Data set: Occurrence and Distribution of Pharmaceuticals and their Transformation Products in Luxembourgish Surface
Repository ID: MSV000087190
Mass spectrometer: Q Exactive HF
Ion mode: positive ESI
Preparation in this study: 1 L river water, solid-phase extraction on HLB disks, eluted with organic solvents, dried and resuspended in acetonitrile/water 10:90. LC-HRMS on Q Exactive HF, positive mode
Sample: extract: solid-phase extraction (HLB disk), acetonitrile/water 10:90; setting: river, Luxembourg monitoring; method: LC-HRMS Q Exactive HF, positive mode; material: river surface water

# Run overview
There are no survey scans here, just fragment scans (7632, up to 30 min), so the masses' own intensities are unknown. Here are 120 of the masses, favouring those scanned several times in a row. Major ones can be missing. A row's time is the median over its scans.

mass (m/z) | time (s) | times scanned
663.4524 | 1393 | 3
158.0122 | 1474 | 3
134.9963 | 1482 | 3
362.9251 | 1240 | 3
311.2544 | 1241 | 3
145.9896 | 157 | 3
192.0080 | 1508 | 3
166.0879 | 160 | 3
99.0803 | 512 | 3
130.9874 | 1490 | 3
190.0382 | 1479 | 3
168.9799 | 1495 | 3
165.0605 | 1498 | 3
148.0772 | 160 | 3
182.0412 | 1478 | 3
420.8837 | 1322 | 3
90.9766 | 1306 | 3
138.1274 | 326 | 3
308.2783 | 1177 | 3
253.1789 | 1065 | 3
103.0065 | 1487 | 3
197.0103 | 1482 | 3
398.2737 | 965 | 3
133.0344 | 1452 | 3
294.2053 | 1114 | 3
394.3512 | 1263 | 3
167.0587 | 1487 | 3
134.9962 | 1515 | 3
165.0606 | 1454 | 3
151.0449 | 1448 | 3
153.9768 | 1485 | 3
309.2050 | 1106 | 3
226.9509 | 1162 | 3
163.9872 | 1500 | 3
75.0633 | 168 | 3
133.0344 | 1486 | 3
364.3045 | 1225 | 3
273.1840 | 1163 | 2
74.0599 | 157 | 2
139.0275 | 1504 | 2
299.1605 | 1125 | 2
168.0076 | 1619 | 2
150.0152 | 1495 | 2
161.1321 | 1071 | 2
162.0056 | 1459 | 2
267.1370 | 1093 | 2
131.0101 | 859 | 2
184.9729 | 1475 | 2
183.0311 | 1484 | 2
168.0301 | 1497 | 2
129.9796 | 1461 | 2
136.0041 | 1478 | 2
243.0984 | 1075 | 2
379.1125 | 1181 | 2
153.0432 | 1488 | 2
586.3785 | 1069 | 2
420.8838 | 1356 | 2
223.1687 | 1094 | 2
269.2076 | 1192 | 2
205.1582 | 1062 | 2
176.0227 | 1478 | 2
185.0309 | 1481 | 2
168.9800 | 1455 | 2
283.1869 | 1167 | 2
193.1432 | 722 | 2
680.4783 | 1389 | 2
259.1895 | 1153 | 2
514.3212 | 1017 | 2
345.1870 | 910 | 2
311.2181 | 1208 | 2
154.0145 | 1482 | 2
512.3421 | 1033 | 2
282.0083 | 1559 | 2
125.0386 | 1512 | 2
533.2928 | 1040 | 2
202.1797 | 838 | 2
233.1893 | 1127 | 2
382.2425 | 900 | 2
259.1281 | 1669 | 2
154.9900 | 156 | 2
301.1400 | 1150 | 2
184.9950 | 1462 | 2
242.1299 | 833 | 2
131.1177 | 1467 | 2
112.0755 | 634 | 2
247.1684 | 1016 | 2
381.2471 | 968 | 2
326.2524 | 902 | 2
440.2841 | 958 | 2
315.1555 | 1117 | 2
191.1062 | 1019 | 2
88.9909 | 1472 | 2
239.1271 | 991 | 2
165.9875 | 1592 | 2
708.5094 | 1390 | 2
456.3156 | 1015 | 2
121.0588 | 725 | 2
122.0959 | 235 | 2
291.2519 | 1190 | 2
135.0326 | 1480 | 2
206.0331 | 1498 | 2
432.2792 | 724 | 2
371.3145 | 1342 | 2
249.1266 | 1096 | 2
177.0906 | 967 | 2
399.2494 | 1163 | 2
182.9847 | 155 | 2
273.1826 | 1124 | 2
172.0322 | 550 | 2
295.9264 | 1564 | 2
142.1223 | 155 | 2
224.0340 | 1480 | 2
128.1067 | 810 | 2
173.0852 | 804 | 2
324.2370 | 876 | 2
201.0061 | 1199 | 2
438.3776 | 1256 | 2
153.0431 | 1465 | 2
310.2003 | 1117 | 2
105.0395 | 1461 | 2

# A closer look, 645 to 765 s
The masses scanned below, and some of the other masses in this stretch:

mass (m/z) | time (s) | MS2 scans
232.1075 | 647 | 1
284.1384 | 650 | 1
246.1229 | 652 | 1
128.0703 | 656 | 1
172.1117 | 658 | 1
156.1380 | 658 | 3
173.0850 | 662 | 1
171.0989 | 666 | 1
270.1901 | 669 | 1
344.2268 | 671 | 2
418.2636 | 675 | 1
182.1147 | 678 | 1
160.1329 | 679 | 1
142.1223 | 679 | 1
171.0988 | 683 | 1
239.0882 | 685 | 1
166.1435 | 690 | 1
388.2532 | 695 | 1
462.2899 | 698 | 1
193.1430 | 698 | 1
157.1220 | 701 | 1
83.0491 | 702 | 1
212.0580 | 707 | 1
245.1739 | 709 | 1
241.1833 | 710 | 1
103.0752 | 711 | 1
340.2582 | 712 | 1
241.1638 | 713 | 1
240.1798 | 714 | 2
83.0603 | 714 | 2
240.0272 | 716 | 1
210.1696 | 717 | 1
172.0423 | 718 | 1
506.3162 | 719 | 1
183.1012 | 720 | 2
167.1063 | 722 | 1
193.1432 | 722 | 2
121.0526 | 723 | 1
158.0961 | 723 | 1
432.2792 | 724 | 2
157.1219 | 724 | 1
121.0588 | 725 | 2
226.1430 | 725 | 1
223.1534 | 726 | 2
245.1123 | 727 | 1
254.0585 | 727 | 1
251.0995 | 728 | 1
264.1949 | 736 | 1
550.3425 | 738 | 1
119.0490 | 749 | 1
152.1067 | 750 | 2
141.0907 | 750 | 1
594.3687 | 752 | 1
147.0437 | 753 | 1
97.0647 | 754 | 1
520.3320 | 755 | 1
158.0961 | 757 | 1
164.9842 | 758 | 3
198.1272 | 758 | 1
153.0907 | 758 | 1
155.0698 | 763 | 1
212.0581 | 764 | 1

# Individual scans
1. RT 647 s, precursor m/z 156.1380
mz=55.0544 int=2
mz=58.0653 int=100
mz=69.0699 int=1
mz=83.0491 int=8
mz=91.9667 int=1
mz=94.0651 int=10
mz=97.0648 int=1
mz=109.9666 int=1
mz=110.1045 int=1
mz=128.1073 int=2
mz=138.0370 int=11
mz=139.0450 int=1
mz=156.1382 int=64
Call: [M+H]+ of C9H17NO; a weak lead is Triacetonamine, CC1(C)CC(=O)CC(C)(C)N1 or something close to it. Likely class: Piperidines.
Structure candidates for C9H17NO [M+H]+, most likely first: 0.44 Triacetonamine, CC1(C)CC(=O)CC(C)(C)N1 | 0.56 not listed

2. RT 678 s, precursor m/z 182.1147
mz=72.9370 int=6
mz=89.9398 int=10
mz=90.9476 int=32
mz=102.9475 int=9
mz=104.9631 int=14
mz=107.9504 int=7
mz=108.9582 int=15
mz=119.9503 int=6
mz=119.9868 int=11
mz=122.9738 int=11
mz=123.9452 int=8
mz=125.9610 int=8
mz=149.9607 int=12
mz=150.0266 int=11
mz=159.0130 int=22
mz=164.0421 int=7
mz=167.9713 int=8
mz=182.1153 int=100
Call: Composition C8H17NNaO2+; not identified further. This ion alone may not settle the call.

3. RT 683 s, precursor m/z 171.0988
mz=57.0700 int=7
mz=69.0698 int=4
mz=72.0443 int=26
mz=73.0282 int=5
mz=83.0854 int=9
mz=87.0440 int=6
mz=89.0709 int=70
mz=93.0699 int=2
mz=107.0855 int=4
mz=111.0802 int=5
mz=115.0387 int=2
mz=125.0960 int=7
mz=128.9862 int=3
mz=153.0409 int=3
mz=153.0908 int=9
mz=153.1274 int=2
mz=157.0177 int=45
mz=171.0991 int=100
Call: Low-mass fragments fit 57.0700 C4H9+. Formula: undetermined. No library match.

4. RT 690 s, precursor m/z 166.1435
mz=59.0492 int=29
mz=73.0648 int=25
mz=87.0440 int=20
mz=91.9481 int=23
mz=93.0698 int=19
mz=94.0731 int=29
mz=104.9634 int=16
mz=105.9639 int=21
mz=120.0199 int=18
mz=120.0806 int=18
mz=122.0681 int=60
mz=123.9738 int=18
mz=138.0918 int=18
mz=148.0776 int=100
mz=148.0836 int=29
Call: Tentative composition C7H20NO3+. This spectrum alone may not be enough to confirm it.

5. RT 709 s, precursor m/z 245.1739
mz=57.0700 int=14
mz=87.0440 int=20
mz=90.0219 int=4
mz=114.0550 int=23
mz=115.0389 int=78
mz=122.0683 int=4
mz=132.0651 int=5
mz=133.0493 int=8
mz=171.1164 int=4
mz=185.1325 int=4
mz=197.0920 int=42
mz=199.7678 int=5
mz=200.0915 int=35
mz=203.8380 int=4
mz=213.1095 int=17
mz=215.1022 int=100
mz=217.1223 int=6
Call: Tentative composition C13H25O4+.

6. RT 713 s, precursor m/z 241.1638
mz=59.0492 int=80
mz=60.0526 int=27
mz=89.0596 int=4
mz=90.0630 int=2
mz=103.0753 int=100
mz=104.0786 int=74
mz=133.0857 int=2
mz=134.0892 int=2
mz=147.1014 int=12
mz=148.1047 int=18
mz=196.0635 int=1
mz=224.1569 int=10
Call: Composition C10H25O6+; not identified further.

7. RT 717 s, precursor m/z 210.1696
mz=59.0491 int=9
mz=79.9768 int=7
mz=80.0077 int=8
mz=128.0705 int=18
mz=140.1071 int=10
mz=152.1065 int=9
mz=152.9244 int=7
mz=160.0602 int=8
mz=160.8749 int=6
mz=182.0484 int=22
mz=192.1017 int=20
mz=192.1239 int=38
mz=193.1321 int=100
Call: Tentative composition C9H24NO4+. This ion alone may not settle the call.

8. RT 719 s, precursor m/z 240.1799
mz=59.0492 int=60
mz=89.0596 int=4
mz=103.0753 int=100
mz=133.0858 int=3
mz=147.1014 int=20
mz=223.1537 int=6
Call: Best structure, with high confidence: Tetraglyme, COCCOCCOCCOCCOC (C10H22O5, [M+NH4]+). Likely class: Organooxygen compounds.
Structure candidates for C10H22O5 [M+NH4]+, most likely first: 0.99 Tetraglyme, COCCOCCOCCOCCOC | 0.01 not listed

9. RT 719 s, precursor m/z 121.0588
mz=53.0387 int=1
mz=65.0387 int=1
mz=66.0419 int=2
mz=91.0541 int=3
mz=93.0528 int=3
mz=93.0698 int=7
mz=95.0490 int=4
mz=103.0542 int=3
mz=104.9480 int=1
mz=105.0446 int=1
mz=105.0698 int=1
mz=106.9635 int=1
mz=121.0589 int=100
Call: Tentative composition C6H6N3+. The selected precursor is its M+1 isotope peak.

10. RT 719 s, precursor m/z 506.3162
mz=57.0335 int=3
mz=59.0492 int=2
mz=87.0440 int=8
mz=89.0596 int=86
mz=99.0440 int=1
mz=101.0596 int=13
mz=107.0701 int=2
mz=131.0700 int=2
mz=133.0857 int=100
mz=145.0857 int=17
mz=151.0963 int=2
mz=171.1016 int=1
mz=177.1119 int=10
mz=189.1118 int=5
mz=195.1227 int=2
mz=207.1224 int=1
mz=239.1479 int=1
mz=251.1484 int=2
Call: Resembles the [M+NH4]+ spectrum of undecaethylene glycol (OCCOCCOCCOCCOCCOCCOCCOCCOCCOCCOCCO, m/z 520.3328); the precursor differs by -CH2. Formula C21H44O12, [M+NH4]+. Suggests one CH2 fewer (demethylated form or lower homolog). The formula is firmer than the structure.

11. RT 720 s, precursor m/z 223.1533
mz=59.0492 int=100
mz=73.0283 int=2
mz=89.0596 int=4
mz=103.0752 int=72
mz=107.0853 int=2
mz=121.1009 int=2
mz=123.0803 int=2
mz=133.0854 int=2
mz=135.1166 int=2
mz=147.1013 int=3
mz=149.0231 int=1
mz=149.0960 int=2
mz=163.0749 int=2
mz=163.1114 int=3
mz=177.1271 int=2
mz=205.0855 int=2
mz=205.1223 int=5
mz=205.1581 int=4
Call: [M+H]+ of C10H22O5; best candidate, uncertain: Tetraglyme, COCCOCCOCCOCCOC.
Structure candidates for C10H22O5 [M+H]+, most likely first: 0.64 Tetraglyme, COCCOCCOCCOCCOC | 0.36 not listed

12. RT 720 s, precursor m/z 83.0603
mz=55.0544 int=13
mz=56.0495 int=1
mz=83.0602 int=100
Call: Losses from the precursor: HCN to 56.0495. Likely formula C4H6N2 ([M+H]+, ion C4H7N2+).

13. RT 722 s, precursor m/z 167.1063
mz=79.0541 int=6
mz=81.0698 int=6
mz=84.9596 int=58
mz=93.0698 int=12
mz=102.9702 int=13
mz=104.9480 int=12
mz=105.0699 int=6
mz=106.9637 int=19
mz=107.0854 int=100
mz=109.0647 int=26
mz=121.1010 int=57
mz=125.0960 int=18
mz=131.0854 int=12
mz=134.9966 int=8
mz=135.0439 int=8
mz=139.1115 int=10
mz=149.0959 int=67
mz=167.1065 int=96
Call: Composition C10H15O2+; not identified further.

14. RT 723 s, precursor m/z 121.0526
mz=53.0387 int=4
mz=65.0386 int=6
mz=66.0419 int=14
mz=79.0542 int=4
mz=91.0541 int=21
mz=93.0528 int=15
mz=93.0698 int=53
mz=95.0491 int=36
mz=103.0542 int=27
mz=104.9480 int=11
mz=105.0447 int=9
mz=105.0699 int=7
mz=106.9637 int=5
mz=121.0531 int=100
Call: Low-mass fragments fit 91.0541 C7H7+, 79.0542 C6H7+, 65.0386 C5H5+, 53.0387 C4H5+. Commonly read as 91.0541 (benzyl or tropylium), though other structures fit. Formula: undetermined. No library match.

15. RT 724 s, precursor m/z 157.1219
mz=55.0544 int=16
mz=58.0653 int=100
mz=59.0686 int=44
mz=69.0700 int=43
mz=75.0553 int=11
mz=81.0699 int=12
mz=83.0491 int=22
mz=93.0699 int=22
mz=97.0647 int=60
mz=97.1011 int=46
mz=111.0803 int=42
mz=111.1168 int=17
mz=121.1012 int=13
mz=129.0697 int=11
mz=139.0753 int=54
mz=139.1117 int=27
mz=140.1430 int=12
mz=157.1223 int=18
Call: Losses from the precursor: H2O to 139.1117, CH2O2 to 111.1168, C2H6O to 111.0803, C2H4O2 to 97.1011. Likely formula C9H16O2 ([M+H]+, ion C9H17O2+).

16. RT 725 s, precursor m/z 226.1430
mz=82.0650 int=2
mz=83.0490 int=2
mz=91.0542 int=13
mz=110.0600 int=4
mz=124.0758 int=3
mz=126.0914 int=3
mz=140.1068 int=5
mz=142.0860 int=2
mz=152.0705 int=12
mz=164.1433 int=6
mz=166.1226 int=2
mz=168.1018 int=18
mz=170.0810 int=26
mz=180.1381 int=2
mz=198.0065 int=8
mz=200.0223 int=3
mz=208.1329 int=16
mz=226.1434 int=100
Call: Likely formula C12H19NO3 ([M+H]+, ion C12H20NO3+).

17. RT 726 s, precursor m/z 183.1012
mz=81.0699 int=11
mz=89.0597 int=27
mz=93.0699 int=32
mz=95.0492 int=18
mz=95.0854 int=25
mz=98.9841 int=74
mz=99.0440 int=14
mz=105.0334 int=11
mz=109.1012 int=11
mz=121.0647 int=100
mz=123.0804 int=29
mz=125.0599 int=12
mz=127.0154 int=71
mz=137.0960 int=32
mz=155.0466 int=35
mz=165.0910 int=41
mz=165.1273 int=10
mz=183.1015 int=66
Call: Composition C10H15O3+; not identified further.

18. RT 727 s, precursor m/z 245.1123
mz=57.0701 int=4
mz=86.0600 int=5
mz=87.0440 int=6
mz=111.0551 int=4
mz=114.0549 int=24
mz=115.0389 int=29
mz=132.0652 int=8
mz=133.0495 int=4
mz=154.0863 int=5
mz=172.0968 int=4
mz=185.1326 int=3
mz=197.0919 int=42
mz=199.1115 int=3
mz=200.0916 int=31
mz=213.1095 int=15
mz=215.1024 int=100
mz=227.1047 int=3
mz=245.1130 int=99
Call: Losses from the precursor: CH2O to 215.1024, CH3NO to 200.0916. Low-mass fragments fit 154.0863 C8H12NO2+, 132.0652 C5H10NO3+, 115.0389 C5H7O3+, 114.0549 C5H8NO2+, 87.0440 C4H7O2+. Formula candidates: C10H17N2O5+ 0.84. The first would be C10H16N2O5 as [M+H]+. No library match.

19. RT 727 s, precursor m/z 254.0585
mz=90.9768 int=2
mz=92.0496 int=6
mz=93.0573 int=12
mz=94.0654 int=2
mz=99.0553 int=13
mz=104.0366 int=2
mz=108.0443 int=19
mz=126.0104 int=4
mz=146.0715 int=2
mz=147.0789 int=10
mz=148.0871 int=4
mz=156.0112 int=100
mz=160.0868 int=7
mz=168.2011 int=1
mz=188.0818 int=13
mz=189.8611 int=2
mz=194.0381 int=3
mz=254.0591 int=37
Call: Likely formula C10H11N3O3S ([M+H]+, ion C10H12N3O3S+). Likely class: Benzene and substituted derivatives.

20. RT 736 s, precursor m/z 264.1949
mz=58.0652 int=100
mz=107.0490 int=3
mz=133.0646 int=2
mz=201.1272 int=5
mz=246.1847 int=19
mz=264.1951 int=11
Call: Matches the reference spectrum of Desvenlafaxine. Formula C16H25NO2, ion [M+H]+, structure CN(C)CC(c1ccc(O)cc1)C1(O)CCCCC1. (Organic oxygen compounds / Organooxygen compounds)

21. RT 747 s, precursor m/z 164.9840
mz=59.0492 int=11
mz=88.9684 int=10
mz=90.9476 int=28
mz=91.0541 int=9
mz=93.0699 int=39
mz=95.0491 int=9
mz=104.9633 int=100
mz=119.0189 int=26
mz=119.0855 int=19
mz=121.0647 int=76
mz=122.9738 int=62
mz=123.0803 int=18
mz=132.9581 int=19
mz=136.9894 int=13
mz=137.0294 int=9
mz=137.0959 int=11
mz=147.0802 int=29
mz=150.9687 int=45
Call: Reads as iron adduct ion (FeC3H9O4+).

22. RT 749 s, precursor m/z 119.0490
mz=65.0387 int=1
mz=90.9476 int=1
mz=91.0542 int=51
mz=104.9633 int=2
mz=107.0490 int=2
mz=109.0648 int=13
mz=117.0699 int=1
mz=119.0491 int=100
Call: Composition C8H7O+; not identified further.

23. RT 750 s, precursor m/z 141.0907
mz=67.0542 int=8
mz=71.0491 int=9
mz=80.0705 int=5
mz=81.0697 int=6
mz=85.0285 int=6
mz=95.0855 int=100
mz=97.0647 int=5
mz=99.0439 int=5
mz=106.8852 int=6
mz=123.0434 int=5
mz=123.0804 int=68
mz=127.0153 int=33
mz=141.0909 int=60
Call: Composition C8H13O2+; not identified further.
Structure candidates for C8H14O3 [M+H-H2O]+, most likely first: 0.10 4-keto-n-caprylic acid, CCCCC(=O)CCC(=O)O | 0.90 not listed

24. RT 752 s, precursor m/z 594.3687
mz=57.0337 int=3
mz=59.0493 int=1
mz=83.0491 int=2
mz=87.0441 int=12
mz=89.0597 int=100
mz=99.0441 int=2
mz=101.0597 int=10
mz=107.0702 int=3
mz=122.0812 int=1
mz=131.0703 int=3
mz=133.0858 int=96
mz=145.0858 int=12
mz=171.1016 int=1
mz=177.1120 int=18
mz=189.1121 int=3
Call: Likely formula C25H52O14 ([M+NH4]+, ion C25H56NO14+). Likely class: Glycerolipids.
Structure candidates for C25H52O14 [M+NH4]+, most likely first: 0.07 OCCOCCOCCOCCOCCOCCOCC(O)COCCOCCOCCOCCOCCO (in silico) | 0.05 OCCOCCOCCOCCOCCOCCOCCOCCOCCOCCOCCOCC(O)CO (in silico) | 0.04 COC(O)COCCOCCOCCOCCOCCOCCOCCOCCOCCOCCOCCO | 0.03 OCCOCCOCCOCCOCCOCCOCCOCC(O)COCCOCCOCCOCCO (in silico) | 0.81 not listed

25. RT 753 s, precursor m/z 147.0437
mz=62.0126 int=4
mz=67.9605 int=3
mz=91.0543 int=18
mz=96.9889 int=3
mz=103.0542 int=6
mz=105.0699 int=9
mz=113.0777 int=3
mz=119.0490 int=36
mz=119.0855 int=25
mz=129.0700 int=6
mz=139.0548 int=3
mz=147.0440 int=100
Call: Composition C9H7O2+; not identified further.

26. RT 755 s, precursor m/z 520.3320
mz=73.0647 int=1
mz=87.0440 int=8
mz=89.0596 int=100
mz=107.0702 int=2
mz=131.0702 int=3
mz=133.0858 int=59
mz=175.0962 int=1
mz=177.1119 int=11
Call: Level 2: undecaethylene glycol | C22H46O12 | [M+NH4]+ | OCCOCCOCCOCCOCCOCCOCCOCCOCCOCCOCCO Stereochemistry is not determined.

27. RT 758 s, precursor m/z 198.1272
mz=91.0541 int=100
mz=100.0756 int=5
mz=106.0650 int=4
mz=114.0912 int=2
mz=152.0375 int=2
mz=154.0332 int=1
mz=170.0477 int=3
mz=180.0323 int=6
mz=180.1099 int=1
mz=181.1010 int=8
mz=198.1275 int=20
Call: Composition C14H16N+; not identified further. Likely class: Benzene and substituted derivatives.

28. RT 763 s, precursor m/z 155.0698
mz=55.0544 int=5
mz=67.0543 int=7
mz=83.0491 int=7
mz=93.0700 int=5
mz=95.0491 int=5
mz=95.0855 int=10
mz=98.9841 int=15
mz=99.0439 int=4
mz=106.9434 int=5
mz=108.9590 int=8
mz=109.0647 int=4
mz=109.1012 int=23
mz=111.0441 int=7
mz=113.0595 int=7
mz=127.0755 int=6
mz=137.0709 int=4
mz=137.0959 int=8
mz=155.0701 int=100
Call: Losses from the precursor: CO to 127.0755, C2H2O to 113.0595, CH2O2 to 109.0647, C2H4O2 to 95.0491. Tentative composition C8H11O3+. May be an in-source fragment.

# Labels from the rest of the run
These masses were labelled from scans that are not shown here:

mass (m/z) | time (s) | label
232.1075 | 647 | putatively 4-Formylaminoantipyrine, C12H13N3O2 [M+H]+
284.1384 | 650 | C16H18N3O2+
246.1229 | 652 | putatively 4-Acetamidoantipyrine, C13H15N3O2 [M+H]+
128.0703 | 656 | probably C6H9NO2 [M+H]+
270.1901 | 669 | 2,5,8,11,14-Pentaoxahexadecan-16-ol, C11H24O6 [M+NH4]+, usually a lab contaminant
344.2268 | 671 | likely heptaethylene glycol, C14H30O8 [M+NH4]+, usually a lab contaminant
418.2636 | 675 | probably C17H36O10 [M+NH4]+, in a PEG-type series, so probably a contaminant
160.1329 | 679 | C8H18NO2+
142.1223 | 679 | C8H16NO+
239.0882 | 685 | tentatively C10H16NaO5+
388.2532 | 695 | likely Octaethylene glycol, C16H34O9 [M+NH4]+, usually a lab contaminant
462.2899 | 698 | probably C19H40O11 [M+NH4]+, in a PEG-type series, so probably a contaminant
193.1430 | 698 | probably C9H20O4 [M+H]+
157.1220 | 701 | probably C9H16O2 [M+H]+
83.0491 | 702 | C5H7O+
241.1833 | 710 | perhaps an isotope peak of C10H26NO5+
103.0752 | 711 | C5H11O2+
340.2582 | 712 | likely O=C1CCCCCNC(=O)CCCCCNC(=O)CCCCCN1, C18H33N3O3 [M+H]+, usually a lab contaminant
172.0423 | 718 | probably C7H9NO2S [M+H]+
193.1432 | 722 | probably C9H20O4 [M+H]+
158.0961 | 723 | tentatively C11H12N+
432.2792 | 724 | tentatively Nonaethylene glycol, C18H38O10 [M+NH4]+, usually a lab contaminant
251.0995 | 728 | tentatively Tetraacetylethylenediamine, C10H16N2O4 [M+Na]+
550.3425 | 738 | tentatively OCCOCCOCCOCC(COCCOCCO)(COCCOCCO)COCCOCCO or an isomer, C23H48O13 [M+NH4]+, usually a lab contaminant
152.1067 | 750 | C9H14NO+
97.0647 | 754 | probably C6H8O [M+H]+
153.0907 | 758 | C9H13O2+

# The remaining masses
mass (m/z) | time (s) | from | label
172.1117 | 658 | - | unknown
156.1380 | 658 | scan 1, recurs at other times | tentatively Triacetonamine or an isomer, C9H17NO [M+H]+, usually a lab contaminant (perhaps background, or a peak's tail)
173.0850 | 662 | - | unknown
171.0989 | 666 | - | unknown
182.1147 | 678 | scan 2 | probably C8H17NNaO2+
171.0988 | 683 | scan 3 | unknown
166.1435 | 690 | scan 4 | tentatively C7H20NO3+
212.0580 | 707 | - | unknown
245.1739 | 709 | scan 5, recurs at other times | tentatively C13H25O4+ (perhaps background, or a peak's tail)
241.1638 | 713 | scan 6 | C10H25O6+
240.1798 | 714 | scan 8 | Tetraglyme, C10H22O5 [M+NH4]+, usually a lab contaminant
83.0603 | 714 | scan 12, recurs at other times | probably C4H6N2 [M+H]+ (perhaps background, or a peak's tail)
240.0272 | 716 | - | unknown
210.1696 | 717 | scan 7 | tentatively C9H24NO4+
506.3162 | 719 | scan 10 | probably C21H44O12 [M+NH4]+, in a PEG-type series, so probably a contaminant
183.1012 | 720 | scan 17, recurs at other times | C10H15O3+ (perhaps background, or a peak's tail)
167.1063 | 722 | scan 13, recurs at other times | C10H15O2+ (perhaps background, or a peak's tail)
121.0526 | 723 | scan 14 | unknown
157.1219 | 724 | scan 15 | probably C9H16O2 [M+H]+
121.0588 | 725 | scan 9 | perhaps an isotope peak of C6H6N3+
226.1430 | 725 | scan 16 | probably C12H19NO3 [M+H]+
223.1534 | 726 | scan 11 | tentatively Tetraglyme, C10H22O5 [M+H]+, usually a lab contaminant
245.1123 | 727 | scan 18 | unknown
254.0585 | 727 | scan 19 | probably C10H11N3O3S [M+H]+
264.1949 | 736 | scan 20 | putatively Desvenlafaxine, C16H25NO2 [M+H]+
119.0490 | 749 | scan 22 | C8H7O+
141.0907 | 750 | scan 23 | C8H13O2+
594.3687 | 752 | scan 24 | probably C25H52O14 [M+NH4]+, in a PEG-type series, so probably a contaminant
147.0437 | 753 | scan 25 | C9H7O2+
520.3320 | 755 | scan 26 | putatively undecaethylene glycol, C22H46O12 [M+NH4]+, usually a lab contaminant
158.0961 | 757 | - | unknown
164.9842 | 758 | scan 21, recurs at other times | probably an iron adduct ion (perhaps background, or a peak's tail)
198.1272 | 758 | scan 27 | C14H16N+
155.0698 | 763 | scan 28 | tentatively C8H11O3+
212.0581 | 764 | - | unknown